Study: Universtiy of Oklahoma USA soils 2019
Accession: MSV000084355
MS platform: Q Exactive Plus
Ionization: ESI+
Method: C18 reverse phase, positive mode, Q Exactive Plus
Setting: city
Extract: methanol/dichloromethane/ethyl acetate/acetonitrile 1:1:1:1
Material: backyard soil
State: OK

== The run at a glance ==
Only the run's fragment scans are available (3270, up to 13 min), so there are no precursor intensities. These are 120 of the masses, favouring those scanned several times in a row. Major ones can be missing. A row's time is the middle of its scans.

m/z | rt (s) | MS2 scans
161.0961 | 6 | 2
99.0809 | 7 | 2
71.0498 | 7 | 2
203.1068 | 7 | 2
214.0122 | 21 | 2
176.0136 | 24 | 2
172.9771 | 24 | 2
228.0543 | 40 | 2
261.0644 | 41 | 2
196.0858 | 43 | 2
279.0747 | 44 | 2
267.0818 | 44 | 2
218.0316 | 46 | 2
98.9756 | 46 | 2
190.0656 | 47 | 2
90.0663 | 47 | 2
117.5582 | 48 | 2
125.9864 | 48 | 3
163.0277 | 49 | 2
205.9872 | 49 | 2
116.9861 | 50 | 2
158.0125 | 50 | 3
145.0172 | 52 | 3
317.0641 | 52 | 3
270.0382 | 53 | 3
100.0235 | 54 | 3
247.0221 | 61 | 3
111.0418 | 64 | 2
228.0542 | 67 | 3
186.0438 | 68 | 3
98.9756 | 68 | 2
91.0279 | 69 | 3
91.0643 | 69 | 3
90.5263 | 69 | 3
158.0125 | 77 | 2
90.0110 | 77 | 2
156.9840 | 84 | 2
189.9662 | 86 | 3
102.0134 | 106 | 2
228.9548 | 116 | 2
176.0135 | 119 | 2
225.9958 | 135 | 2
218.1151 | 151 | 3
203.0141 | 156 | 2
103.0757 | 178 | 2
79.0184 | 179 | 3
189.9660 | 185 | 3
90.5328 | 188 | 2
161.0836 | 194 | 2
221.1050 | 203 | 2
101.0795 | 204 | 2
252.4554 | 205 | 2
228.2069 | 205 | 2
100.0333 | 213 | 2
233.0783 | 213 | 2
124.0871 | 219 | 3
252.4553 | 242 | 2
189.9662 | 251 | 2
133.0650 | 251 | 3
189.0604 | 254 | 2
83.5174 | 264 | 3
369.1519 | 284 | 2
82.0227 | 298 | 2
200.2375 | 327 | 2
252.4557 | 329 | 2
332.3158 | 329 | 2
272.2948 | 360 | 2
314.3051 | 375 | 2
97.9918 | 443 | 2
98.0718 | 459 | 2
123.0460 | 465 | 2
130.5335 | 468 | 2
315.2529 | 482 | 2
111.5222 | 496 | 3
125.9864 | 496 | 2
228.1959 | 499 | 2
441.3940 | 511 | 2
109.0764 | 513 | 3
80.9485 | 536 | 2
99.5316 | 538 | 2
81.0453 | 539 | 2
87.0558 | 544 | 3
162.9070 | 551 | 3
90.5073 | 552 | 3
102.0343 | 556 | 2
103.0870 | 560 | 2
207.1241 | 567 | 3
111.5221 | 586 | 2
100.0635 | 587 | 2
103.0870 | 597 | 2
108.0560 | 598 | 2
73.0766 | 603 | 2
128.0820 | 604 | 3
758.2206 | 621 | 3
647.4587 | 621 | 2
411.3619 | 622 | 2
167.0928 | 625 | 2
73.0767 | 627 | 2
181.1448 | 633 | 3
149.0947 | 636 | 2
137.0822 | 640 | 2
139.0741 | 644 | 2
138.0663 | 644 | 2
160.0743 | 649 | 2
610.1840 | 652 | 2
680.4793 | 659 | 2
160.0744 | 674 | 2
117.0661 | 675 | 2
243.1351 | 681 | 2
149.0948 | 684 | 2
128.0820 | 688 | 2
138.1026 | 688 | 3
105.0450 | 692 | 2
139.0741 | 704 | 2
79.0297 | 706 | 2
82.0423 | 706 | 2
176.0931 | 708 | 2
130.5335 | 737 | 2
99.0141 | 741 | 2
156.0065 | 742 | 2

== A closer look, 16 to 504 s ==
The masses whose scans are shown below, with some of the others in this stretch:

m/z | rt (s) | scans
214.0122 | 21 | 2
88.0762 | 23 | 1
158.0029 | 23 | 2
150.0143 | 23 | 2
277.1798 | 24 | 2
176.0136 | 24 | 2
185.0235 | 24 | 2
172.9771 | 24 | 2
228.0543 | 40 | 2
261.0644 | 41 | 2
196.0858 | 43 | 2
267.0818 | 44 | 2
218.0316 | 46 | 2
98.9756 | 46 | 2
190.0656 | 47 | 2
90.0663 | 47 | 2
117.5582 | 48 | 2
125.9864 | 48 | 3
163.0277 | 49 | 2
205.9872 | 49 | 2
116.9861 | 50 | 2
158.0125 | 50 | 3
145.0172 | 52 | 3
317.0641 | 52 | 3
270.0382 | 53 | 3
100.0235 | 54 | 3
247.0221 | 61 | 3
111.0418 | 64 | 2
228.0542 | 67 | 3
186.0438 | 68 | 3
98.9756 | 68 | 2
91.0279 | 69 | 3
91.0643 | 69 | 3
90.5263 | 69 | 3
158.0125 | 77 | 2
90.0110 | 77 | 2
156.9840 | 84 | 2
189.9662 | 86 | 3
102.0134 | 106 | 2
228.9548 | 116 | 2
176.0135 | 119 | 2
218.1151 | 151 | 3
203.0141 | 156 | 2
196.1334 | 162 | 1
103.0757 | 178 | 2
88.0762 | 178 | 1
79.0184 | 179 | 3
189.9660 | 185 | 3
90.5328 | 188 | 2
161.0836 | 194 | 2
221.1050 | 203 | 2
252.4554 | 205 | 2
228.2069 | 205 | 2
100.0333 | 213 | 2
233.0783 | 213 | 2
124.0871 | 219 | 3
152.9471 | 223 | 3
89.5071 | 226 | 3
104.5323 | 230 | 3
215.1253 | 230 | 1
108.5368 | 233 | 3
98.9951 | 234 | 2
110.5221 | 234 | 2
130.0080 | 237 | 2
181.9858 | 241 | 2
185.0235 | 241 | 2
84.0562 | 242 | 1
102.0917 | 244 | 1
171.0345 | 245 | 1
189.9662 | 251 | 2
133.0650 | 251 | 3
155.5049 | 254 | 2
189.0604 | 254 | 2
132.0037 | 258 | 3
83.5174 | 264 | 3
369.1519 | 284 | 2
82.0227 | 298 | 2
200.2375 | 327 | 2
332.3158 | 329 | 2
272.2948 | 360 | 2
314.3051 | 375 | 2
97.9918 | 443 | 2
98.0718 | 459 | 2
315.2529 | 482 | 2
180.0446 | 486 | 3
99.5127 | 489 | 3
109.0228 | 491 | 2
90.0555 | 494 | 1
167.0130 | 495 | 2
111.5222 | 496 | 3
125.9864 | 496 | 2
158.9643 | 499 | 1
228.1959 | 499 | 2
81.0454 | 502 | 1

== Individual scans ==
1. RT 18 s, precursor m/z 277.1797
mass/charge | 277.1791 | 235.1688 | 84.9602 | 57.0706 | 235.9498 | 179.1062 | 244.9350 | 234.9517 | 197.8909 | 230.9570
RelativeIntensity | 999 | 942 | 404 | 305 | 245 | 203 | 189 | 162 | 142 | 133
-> Best ion formula, uncertain: C17H25O3+. A better scan would help confirm this.
Assigned peaks:
57.0706: C4H9+
179.1062: C11H15O2+ loss of C6H10O
235.1688: C15H23O2+ loss of C2H2O
277.1791: C17H25O3+ (precursor)

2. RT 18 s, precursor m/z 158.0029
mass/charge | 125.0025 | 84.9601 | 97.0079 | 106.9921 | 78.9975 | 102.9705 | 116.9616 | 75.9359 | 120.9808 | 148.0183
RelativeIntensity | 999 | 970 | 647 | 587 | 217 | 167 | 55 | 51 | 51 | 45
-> Likely calcium adduct ion: CaC6H4N3+.

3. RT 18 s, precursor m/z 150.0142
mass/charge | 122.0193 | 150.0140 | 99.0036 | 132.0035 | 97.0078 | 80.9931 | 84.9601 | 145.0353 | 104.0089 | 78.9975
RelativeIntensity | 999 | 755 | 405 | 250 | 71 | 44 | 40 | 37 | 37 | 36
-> Losses from the precursor: H2O to 132.0035, CO to 122.0193.

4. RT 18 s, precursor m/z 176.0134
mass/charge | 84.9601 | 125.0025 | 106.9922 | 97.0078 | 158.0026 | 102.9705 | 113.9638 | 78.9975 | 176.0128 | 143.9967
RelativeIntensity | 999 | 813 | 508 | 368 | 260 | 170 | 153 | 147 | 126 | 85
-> Likely calcium adduct ion: CaC6H6N3O+.

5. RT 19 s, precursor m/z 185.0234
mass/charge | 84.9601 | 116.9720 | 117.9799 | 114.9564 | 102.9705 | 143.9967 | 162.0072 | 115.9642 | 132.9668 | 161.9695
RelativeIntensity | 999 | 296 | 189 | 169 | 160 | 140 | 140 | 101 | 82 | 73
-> Likely inorganic or metal-containing ion.

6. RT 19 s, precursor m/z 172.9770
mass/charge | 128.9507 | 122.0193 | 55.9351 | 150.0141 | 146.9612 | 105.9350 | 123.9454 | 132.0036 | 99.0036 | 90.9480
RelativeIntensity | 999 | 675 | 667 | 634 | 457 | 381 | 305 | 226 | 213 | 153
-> Likely inorganic or metal-containing ion.

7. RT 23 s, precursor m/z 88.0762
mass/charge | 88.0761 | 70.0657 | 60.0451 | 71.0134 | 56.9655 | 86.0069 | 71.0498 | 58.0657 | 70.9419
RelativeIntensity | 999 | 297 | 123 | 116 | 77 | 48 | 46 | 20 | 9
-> C4H10NO+; most likely C4H9NO as [M+H]+. No structure assigned.
Possible structures for C4H9NO [M+H]+ (probability):
N-ethylacetamide, CCNC(C)=O, p=0.43
3-methylazetidin-2-ol, CC1CNC1O, p=0.06
1-methylazetidin-2-ol, CN1CCC1O, p=0.06
2-methylazetidin-2-ol, CC1(O)CCN1, p=0.04
not listed, p=0.41
Assigned peaks:
58.0657: C3H8N+ loss of CH2O
60.0451: C2H6NO+ loss of C2H4
70.0657: C4H8N+ loss of H2O
71.0498: C4H7O+ loss of NH3
88.0761: C4H10NO+ (precursor)

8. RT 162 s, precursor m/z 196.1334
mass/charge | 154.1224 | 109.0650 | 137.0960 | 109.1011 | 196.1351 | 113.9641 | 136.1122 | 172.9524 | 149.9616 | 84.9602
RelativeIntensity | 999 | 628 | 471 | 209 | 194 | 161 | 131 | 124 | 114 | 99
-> Ion formula C11H18NO2+; adduct and structure open.
Assigned peaks:
109.0650: C7H9O+ loss of C4H9NO
109.1011: C8H13+ loss of C3H5NO2
136.1122: C9H14N+ loss of C2H4O2
137.0960: C9H13O+ loss of C2H5NO
154.1224: C9H16NO+ loss of C2H2O
196.1351: C11H18NO2+ (precursor)

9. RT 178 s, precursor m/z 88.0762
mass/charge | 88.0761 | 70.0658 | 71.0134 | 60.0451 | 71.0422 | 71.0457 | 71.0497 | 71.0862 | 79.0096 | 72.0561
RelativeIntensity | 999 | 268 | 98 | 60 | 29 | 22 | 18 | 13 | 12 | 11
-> C4H10NO+; most likely C4H9NO as [M+H]+. No structure assigned.
Possible structures for C4H9NO [M+H]+ (probability):
2-(1-Aziridinyl)ethanol, OCCN1CC1, p=0.32
pyrrolidin-3-ol, OC1CCNC1, p=0.06
3-aminobutan-2-one, CC(=O)C(C)N, p=0.05
not listed, p=0.57
Assigned peaks:
60.0451: C2H6NO+ loss of C2H4
70.0658: C4H8N+ loss of H2O
71.0497: C4H7O+ loss of NH3
88.0761: C4H10NO+ (precursor)

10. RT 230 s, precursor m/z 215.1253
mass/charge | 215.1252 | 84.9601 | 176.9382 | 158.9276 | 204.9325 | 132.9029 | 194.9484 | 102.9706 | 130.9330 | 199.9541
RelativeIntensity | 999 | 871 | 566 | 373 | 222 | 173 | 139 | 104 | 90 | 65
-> Likely inorganic or metal-containing ion.

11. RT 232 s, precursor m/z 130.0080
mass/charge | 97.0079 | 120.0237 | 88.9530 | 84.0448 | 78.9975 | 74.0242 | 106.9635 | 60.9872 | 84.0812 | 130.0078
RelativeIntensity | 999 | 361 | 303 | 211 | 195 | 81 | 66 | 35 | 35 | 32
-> No confident match or formula.

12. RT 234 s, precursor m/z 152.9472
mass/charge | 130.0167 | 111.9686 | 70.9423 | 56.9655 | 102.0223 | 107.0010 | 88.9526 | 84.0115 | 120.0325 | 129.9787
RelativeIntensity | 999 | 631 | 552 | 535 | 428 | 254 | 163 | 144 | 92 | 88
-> Unknown.

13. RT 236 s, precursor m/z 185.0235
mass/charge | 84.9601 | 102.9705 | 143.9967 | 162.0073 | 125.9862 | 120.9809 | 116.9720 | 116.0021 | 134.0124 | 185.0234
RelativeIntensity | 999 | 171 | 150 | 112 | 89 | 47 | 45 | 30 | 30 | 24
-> Likely calcium adduct ion: CaC5H9N2O3+.

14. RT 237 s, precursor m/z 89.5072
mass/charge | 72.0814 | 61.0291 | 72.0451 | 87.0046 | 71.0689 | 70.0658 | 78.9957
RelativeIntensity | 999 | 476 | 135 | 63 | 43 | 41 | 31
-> No confident match or formula.

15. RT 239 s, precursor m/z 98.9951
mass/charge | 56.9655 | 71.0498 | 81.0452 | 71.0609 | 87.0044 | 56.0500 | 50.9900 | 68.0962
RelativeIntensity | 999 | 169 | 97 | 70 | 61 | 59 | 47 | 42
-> Likely inorganic or metal-containing ion. A better scan would help confirm this.

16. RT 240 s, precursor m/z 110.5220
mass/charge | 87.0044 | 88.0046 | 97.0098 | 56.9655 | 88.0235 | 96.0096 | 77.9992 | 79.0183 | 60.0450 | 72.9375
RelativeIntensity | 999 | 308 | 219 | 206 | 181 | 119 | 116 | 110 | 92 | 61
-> No annotation.

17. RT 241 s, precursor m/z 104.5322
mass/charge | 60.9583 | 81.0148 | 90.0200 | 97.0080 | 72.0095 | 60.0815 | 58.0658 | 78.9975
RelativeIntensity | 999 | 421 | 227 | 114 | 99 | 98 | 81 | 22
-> Not annotated.

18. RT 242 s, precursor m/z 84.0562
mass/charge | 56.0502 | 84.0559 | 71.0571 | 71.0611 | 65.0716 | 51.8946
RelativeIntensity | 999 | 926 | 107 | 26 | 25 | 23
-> Best ion formula, uncertain: C3H6N3+. A better scan would help confirm this.

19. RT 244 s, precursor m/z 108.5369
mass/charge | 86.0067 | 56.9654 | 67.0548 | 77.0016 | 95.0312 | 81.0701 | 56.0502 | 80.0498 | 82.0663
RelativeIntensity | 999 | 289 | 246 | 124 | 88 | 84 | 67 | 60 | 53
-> No annotation.

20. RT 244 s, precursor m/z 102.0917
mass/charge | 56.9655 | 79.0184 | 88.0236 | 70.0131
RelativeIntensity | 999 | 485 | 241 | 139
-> Best ion formula, uncertain: C5H12NO+. This ion alone may not settle the call. Much of the strong signal is not assigned to this ion.

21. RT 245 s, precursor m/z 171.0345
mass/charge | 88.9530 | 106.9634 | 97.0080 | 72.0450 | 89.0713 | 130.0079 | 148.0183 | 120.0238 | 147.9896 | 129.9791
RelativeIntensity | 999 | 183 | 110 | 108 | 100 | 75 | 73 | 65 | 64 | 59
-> No annotation.

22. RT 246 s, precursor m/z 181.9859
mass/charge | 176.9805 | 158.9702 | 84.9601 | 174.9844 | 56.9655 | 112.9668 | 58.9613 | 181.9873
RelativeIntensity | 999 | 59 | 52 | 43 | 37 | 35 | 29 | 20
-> Likely inorganic or metal-containing ion.

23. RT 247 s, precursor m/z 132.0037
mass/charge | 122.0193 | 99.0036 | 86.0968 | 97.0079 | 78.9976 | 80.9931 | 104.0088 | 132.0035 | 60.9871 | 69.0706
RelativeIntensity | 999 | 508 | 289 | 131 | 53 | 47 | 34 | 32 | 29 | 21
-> Likely magnesium adduct ion: MgC4H5O2Na+.

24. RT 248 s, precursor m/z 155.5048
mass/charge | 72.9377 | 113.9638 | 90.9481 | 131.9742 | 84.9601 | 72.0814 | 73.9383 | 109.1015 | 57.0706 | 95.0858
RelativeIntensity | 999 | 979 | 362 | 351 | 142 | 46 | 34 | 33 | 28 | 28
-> Likely inorganic or metal-containing ion.

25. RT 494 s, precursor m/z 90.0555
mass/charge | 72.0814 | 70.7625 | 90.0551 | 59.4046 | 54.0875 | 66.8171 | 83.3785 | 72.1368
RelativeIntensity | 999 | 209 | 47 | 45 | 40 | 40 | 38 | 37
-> Ion formula C3H8NO2+; adduct and structure open. A better scan would help confirm this. Much of the strong signal is not assigned to this ion.

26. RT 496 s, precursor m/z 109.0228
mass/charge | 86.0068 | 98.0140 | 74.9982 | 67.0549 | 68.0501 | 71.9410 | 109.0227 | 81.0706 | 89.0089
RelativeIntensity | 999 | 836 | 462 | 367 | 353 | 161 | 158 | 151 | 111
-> Unassigned.

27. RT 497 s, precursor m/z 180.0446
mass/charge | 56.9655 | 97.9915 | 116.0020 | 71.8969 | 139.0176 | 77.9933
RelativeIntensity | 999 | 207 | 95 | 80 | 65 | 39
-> Likely calcium adduct ion: CaC6H10N3O+.

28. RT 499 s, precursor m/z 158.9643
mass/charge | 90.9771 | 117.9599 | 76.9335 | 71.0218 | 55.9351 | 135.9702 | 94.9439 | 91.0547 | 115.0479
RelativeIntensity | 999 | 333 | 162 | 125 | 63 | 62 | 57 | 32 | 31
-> Likely salt cluster ion.

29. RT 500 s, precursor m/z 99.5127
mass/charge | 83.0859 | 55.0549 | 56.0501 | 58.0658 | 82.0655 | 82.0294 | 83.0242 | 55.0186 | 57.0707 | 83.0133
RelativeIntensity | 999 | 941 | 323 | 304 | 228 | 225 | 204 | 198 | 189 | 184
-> No annotation.

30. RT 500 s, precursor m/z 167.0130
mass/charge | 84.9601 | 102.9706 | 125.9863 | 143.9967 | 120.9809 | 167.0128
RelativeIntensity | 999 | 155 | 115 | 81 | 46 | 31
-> Likely inorganic or metal-containing ion.

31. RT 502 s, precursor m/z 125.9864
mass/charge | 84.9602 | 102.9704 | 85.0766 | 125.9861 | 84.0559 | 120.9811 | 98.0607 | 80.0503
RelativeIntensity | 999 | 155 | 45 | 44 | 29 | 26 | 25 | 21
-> Likely calcium adduct ion: CaC3H4NO2+.

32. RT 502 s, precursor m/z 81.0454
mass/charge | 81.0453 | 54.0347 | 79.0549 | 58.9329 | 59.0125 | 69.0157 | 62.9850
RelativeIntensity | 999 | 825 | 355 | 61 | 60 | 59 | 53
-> Losses from the precursor: HCN to 54.0347. By mass alone: 54.0347 C3H4N+.

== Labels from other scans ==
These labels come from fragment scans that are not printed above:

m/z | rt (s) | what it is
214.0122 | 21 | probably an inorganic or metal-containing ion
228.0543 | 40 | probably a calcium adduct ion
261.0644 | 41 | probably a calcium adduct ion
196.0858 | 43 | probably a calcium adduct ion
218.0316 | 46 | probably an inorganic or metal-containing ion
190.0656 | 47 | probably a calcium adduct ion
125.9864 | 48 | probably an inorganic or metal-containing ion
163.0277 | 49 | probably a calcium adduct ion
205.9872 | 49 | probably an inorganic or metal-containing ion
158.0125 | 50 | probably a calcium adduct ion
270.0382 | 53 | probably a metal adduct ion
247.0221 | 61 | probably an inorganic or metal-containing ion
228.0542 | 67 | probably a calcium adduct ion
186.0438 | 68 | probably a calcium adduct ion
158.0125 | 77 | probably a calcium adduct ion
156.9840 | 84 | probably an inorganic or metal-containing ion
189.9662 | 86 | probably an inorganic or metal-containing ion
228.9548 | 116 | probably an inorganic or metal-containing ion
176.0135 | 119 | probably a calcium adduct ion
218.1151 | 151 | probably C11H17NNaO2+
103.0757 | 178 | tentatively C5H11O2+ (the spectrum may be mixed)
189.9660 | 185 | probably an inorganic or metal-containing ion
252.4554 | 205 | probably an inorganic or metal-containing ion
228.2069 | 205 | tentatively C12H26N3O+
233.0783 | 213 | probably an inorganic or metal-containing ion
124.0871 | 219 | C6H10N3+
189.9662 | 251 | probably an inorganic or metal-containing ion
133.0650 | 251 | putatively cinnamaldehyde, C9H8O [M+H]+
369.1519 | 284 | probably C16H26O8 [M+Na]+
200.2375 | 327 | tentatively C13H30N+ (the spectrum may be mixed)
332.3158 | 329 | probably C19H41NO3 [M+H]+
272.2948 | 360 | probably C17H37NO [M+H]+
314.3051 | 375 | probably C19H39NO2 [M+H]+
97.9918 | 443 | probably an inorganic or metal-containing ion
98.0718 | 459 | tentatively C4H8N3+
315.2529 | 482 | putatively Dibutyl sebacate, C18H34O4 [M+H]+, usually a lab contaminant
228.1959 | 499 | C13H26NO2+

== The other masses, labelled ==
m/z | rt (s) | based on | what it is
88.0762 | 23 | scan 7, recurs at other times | probably C4H9NO [M+H]+ (perhaps background, or a peak's tail)
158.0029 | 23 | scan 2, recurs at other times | probably a calcium adduct ion (perhaps background, or a peak's tail)
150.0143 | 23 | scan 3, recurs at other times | unassigned (perhaps background, or a peak's tail)
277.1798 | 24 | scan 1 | tentatively C17H25O3+
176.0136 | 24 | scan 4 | probably a calcium adduct ion
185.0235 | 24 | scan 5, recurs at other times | probably an inorganic or metal-containing ion (perhaps background, or a peak's tail)
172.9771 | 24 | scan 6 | probably an inorganic or metal-containing ion
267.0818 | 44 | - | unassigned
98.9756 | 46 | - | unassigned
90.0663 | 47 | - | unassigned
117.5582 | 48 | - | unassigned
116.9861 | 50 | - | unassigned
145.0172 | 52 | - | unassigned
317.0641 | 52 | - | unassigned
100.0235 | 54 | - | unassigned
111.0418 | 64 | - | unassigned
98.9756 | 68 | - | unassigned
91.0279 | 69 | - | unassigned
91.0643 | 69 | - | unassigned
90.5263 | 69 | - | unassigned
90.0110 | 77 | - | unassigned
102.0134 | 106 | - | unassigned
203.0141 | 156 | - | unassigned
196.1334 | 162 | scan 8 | C11H18NO2+
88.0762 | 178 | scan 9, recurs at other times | probably C4H9NO [M+H]+ (perhaps background, or a peak's tail)
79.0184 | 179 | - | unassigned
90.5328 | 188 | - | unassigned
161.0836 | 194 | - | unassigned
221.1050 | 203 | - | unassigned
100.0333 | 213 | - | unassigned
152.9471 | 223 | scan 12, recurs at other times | unassigned (perhaps background, or a peak's tail)
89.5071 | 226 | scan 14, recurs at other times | unassigned (perhaps background, or a peak's tail)
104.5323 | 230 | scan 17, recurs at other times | unassigned (perhaps background, or a peak's tail)
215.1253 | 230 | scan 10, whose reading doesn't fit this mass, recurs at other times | unassigned (perhaps background, or a peak's tail)
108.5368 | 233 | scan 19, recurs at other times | unassigned (perhaps background, or a peak's tail)
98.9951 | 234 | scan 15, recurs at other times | probably an inorganic or metal-containing ion (perhaps background, or a peak's tail)
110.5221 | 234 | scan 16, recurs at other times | unassigned (perhaps background, or a peak's tail)
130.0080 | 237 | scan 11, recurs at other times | unassigned (perhaps background, or a peak's tail)
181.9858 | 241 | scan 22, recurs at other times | probably an inorganic or metal-containing ion (perhaps background, or a peak's tail)
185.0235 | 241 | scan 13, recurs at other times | probably a calcium adduct ion (perhaps background, or a peak's tail)
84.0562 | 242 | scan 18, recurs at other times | tentatively C3H6N3+ (perhaps background, or a peak's tail)
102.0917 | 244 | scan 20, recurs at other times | tentatively C5H12NO+ (the spectrum may be mixed) (perhaps background, or a peak's tail)
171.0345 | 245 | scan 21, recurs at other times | unassigned (perhaps background, or a peak's tail)
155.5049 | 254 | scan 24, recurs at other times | probably an inorganic or metal-containing ion (perhaps background, or a peak's tail)
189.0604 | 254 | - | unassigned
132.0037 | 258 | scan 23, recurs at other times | probably a magnesium adduct ion (perhaps background, or a peak's tail)
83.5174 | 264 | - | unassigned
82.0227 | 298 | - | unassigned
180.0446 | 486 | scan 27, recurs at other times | probably a calcium adduct ion (perhaps background, or a peak's tail)
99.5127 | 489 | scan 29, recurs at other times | unassigned (perhaps background, or a peak's tail)
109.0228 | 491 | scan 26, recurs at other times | unassigned (perhaps background, or a peak's tail)
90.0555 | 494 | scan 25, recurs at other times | probably C3H8NO2+ (the spectrum may be mixed) (perhaps background, or a peak's tail)
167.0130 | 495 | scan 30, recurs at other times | probably an inorganic or metal-containing ion (perhaps background, or a peak's tail)
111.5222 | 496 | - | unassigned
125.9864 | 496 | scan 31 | probably a calcium adduct ion
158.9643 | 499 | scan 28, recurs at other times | probably a salt cluster ion (perhaps background, or a peak's tail)
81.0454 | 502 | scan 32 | unassigned